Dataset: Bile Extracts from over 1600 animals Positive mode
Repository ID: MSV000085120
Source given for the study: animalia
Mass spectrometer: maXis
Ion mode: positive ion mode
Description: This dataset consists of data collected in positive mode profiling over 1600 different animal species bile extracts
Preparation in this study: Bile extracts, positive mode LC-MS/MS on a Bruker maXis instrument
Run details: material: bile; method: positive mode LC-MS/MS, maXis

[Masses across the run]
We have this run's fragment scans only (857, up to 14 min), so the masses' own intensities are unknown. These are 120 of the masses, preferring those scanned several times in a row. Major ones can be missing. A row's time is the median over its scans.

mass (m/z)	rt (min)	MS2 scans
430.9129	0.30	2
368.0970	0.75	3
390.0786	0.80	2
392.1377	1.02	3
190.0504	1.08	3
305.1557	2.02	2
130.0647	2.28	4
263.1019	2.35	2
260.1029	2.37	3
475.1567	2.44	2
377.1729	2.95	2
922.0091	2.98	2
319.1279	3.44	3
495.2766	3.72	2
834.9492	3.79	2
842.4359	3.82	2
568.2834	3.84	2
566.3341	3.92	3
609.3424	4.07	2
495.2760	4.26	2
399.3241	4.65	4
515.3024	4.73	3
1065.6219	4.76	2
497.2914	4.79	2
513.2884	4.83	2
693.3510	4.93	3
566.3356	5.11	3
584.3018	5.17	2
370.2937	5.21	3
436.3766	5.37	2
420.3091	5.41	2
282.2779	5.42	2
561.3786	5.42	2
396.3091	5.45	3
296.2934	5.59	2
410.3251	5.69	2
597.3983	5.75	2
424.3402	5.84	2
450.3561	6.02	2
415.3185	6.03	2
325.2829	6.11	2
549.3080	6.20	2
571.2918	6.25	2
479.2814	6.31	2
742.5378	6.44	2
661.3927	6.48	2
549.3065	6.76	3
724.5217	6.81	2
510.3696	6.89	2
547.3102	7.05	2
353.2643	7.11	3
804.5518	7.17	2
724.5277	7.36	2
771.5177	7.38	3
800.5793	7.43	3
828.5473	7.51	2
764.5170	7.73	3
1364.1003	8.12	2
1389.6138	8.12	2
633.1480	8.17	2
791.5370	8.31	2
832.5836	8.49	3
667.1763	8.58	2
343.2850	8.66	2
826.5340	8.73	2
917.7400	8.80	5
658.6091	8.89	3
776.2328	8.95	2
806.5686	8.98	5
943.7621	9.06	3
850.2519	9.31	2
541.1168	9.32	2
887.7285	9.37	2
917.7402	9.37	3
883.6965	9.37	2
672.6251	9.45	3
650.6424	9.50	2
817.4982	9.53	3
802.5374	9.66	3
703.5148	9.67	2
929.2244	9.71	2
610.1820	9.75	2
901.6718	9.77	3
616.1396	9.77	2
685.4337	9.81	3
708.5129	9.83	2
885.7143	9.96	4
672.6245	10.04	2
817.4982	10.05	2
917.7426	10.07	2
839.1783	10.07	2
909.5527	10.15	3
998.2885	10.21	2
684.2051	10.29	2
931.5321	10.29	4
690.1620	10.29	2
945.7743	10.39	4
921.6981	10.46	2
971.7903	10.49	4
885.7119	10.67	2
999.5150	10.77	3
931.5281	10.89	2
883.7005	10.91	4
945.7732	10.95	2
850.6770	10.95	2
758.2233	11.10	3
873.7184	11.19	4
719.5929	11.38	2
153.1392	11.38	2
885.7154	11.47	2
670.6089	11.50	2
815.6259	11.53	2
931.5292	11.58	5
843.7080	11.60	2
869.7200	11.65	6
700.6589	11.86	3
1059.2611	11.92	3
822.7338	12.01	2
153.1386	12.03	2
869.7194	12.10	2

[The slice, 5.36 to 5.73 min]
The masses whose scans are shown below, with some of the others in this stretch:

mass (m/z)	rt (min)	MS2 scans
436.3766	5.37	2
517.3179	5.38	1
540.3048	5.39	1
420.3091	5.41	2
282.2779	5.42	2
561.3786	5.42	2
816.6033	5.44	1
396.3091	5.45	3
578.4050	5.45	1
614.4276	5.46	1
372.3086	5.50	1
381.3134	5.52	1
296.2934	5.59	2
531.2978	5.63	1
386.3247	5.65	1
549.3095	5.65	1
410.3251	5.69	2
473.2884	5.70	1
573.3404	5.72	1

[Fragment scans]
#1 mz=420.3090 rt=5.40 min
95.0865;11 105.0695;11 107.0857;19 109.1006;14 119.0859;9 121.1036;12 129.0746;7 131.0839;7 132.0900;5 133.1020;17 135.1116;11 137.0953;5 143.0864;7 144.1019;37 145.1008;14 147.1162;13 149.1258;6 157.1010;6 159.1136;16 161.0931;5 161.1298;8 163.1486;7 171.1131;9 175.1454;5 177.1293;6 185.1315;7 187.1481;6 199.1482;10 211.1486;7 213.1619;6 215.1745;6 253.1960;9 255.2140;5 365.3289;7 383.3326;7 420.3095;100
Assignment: The ion is C25H42NO4+.
Peaks: 95.0865: C7H11+; 105.0695: C8H9+; 107.0857: C8H11+; 109.1006: C8H13+; 119.0859: C9H11+; 131.0839: C10H11+; 133.1020: C10H13+; 137.0953: C9H13O+; 143.0864: C11H11+; 144.1019: C7H14NO2+; 145.1008: C11H13+; 147.1162: C11H15+; 157.1010: C12H13+; 163.1486: C12H19+; 185.1315: C14H17+; 187.1481: C14H19+; 199.1482: C15H19+; 211.1486: C16H19+; 213.1619: C16H21+; 420.3095: C25H42NO4+ precursor

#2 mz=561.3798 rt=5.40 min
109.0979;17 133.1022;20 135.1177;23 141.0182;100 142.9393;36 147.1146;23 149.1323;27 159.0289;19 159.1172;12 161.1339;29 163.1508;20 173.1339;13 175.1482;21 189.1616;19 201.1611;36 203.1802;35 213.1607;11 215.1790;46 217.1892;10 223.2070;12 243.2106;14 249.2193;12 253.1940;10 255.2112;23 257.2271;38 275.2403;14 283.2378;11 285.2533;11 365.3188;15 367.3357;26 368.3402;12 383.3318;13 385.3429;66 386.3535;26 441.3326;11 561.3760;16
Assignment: Tentative composition C33H53O7+.
Peaks: 133.1022: C10H13+; 135.1177: C10H15+; 141.0182: C6H5O4+; 149.1323: C11H17+; 159.0289: C6H7O5+; 159.1172: C12H15+; 175.1482: C13H19+; 189.1616: C14H21+; 203.1802: C15H23+; 215.1790: C16H23+; 223.2070: C15H27O+; 243.2106: C18H27+; 249.2193: C17H29O+; 253.1940: C19H25+; 255.2112: C19H27+; 257.2271: C19H29+; 365.3188: C27H41+; 367.3357: C27H43+; 383.3318: C27H43O+; 385.3429: C27H45O+; 441.3326: C29H45O3+; 561.3760: C33H53O7+ precursor

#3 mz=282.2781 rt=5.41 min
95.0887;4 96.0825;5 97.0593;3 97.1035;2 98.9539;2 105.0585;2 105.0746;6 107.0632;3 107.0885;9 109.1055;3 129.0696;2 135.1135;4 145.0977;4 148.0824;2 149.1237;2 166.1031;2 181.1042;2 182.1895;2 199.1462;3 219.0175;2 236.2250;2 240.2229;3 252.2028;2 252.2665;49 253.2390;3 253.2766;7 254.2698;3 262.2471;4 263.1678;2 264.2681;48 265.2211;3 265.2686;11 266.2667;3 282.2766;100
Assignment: Ion C18H36NO+, likely [M+H]+ of C18H35NO; structure open. A better scan would help confirm this.
Peaks: 182.1895: C12H24N+; 252.2665: C17H34N+; 264.2681: C18H34N+; 282.2766: C18H36NO+ precursor

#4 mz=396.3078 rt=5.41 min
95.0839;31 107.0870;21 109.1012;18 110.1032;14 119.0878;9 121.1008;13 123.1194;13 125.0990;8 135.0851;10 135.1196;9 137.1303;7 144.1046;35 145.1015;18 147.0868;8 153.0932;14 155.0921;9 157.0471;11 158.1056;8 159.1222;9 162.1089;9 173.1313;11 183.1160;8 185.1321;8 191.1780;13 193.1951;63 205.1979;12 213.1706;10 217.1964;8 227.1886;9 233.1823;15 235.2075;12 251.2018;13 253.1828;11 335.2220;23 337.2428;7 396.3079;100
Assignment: The ion is C23H42NO4+. A better scan would help confirm this.

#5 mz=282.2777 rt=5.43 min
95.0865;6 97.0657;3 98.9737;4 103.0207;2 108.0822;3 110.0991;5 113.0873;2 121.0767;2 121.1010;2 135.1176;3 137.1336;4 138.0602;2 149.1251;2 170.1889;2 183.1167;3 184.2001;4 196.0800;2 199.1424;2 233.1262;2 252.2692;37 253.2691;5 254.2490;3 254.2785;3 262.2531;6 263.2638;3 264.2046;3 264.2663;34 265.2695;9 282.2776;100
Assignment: The ion is C18H36NO+.
Peaks: 95.0865: C7H11+; 97.0657: C6H9O+; 121.1010: C9H13+; 135.1176: C10H15+; 137.1336: C10H17+; 170.1889: C11H24N+; 252.2692: C17H34N+; 254.2490: C16H32NO+; 264.2663: C18H34N+; 282.2776: C18H36NO+ precursor

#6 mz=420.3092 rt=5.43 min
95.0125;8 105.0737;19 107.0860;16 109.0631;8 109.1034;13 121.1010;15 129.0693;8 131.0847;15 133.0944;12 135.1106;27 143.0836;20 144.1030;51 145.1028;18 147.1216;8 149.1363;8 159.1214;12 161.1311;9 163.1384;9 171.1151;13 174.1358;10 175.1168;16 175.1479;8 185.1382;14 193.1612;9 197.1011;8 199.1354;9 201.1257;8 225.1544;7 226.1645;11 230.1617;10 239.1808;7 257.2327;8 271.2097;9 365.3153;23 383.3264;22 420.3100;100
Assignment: Tentative composition C25H42NO4+. Much of the strong signal is not assigned to this ion.

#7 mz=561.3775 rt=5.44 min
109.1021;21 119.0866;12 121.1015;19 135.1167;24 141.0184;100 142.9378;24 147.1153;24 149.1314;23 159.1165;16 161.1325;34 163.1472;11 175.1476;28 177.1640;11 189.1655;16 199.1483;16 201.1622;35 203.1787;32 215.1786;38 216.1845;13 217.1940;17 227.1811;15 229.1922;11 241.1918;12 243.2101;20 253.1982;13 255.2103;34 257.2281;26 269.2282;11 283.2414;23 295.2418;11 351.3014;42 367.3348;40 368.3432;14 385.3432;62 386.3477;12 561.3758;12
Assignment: Tentative composition C33H53O7+.
Peaks: 109.1021: C8H13+; 119.0866: C9H11+; 121.1015: C9H13+; 135.1167: C10H15+; 141.0184: C6H5O4+; 147.1153: C11H15+; 149.1314: C11H17+; 159.1165: C12H15+; 161.1325: C12H17+; 163.1472: C12H19+; 175.1476: C13H19+; 177.1640: C13H21+; 199.1483: C15H19+; 201.1622: C15H21+; 203.1787: C15H23+; 215.1786: C16H23+; 217.1940: C16H25+; 227.1811: C17H23+; 243.2101: C18H27+; 255.2103: C19H27+; 257.2281: C19H29+; 269.2282: C20H29+; 283.2414: C21H31+; 295.2418: C22H31+; 351.3014: C26H39+; 367.3348: C27H43+; 385.3432: C27H45O+; 561.3758: C33H53O7+ precursor

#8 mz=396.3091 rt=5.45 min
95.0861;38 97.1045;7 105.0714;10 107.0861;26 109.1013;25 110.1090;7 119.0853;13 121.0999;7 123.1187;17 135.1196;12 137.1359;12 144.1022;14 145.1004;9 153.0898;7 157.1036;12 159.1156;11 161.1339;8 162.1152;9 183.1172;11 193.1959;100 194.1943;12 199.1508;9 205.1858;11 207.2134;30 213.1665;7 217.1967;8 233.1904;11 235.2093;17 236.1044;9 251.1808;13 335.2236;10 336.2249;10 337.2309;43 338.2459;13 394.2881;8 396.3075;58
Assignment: Tentative composition C23H42NO4+.
Peaks: 95.0861: C7H11+; 107.0861: C8H11+; 109.1013: C8H13+; 119.0853: C9H11+; 121.0999: C9H13+; 144.1022: C7H14NO2+; 145.1004: C11H13+; 153.0898: C9H13O2+; 159.1156: C12H15+; 183.1172: C14H15+; 193.1959: C14H25+; 217.1967: C16H25+; 233.1904: C16H25O+; 396.3075: C23H42NO4+ precursor

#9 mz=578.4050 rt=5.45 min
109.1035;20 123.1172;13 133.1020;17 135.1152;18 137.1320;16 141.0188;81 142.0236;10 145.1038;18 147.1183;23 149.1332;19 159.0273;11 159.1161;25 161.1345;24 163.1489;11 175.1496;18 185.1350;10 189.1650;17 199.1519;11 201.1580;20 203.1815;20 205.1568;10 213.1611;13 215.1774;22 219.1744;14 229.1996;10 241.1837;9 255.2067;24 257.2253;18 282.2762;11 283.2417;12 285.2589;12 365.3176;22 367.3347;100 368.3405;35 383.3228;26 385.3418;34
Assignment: Tentative composition C33H56NO7+.
Peaks: 123.1172: C9H15+; 133.1020: C10H13+; 135.1152: C10H15+; 137.1320: C10H17+; 141.0188: C6H5O4+; 149.1332: C11H17+; 159.0273: C6H7O5+; 159.1161: C12H15+; 163.1489: C12H19+; 189.1650: C14H21+; 205.1568: C14H21O+; 215.1774: C16H23+; 219.1744: C15H23O+; 257.2253: C19H29+; 282.2762: C18H36NO+; 283.2417: C21H31+; 285.2589: C21H33+; 365.3176: C27H41+; 367.3347: C27H43+

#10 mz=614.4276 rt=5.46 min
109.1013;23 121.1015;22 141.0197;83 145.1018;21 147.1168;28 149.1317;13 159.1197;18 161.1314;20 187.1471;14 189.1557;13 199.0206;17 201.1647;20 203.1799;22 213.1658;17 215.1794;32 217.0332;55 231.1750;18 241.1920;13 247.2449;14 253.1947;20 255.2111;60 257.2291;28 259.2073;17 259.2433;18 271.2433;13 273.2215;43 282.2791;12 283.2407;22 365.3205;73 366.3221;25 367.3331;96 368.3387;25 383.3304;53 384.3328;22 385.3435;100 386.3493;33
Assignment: Tentative composition C33H60NO9+. A better scan would help confirm this.
Peaks: 109.1013: C8H13+; 121.1015: C9H13+; 145.1018: C11H13+; 147.1168: C11H15+; 149.1317: C11H17+; 161.1314: C12H17+; 187.1471: C14H19+; 201.1647: C15H21+; 203.1799: C15H23+; 215.1794: C16H23+; 217.0332: C8H9O7+; 231.1750: C16H23O+; 253.1947: C19H25+; 255.2111: C19H27+; 259.2073: C18H27O+; 259.2433: C19H31+; 271.2433: C20H31+; 273.2215: C19H29O+; 282.2791: C18H36NO+; 283.2407: C21H31+; 385.3435: C27H45O+

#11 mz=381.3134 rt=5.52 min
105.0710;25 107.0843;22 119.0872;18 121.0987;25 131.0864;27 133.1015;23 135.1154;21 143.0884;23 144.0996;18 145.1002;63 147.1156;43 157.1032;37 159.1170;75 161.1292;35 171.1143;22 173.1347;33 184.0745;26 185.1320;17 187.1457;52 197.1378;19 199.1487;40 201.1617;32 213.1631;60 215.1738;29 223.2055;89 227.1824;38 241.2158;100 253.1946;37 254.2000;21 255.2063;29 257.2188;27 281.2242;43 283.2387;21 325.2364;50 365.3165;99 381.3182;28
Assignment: Fragments with one fitting formula: 159.1170 C12H15+, 133.1015 C10H13+. No formula scored well. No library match.

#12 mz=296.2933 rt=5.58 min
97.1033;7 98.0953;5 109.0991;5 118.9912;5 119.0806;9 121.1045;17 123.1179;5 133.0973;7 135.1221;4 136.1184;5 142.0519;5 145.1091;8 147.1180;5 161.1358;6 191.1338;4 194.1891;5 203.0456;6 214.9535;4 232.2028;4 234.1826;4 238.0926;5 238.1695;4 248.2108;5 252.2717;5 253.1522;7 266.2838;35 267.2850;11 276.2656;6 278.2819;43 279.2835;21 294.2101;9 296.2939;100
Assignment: Tentative composition C19H38NO+.

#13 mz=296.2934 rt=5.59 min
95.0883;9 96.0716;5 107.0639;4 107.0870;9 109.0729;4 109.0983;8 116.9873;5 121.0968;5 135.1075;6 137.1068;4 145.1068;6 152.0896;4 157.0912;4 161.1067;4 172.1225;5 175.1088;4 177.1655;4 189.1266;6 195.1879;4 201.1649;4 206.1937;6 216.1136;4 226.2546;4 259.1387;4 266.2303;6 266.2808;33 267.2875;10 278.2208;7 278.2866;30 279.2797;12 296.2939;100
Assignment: Tentative composition C19H38NO+. A better scan would help confirm this.

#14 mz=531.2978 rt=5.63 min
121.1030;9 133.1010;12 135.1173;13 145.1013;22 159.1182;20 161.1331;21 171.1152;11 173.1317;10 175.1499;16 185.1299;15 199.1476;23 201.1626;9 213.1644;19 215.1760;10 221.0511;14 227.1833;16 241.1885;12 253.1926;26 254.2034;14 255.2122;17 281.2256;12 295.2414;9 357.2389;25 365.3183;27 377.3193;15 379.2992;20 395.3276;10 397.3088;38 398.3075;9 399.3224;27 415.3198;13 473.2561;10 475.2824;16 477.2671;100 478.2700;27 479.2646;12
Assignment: Tentative composition C27H47O8S+.
Peaks: 133.1010: C10H13+; 135.1173: C10H15+; 145.1013: C11H13+; 161.1331: C12H17+; 171.1152: C13H15+; 173.1317: C13H17+; 175.1499: C10H23S+; 199.1476: C15H19+; 201.1626: C15H21+; 213.1644: C16H21+; 227.1833: C14H27S+; 253.1926: C19H25+; 281.2256: C21H29+; 379.2992: C24H43OS+; 397.3088: C24H45O2S+; 415.3198: C24H47O3S+; 473.2561: C24H41O7S+; 477.2671: C27H41O5S+; 479.2646: C23H43O8S+

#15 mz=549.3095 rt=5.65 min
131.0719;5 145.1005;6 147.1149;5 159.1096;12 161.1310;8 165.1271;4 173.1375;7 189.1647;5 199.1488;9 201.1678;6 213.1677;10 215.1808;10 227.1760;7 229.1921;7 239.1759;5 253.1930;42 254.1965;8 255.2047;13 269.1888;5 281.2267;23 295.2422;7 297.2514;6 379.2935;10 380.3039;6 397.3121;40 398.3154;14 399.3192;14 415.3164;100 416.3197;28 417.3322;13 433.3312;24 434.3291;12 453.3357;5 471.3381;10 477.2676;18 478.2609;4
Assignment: The ion is C27H49O9S+. A better scan would help confirm this. Much of the strong signal is not assigned to this ion.

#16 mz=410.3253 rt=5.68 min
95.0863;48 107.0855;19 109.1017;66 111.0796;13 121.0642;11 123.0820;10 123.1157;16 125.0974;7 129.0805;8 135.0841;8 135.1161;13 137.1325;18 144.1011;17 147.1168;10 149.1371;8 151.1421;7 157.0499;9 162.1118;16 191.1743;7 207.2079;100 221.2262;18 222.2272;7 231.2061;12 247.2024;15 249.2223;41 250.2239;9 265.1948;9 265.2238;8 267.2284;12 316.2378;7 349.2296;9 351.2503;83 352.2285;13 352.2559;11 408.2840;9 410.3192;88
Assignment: Losses from the precursor: C3H9N to 351.2503. Fragments with one fitting formula: 147.1168 C11H15+, 137.1325 C10H17+, 125.0974 C8H13O+, 109.1017 C8H13+, 107.0855 C8H11+, 95.0863 C7H11+. No formula scored well. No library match.

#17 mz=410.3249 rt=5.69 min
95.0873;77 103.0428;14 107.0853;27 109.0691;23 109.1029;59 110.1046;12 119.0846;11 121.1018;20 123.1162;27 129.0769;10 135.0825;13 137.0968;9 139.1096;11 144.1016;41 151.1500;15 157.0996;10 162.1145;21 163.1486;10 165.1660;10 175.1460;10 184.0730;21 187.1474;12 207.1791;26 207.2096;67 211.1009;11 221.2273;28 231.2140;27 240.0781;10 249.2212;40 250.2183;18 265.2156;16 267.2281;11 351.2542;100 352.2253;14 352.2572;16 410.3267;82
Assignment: Tentative composition C24H44NO4+.
Peaks: 107.0853: C8H11+; 119.0846: C9H11+; 121.1018: C9H13+; 123.1162: C9H15+; 137.0968: C9H13O+; 144.1016: C7H14NO2+; 157.0996: C12H13+; 163.1486: C12H19+; 187.1474: C14H19+; 207.2096: C15H27+; 221.2273: C16H29+; 249.2212: C17H29O+; 250.2183: C16H28NO+; 265.2156: C17H29O2+; 351.2542: C21H35O4+; 410.3267: C24H44NO4+ precursor

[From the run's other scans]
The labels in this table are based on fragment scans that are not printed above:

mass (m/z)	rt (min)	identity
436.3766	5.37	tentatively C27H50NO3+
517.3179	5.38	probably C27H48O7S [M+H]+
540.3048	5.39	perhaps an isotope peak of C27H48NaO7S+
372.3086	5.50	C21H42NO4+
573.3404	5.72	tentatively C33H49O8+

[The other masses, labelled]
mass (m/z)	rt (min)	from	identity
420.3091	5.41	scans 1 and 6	C25H42NO4+
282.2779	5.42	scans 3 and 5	probably C18H35NO [M+H]+
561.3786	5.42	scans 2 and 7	tentatively C33H53O7+
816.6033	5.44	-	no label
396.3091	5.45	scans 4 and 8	probably C23H42NO4+
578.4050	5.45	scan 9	tentatively C33H56NO7+
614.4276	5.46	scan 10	tentatively C33H60NO9+
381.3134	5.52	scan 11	no label
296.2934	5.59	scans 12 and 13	tentatively C19H38NO+
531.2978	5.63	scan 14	tentatively C27H47O8S+
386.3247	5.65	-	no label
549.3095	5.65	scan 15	probably C27H49O9S+ (the spectrum may be mixed)
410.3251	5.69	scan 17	tentatively C24H44NO4+
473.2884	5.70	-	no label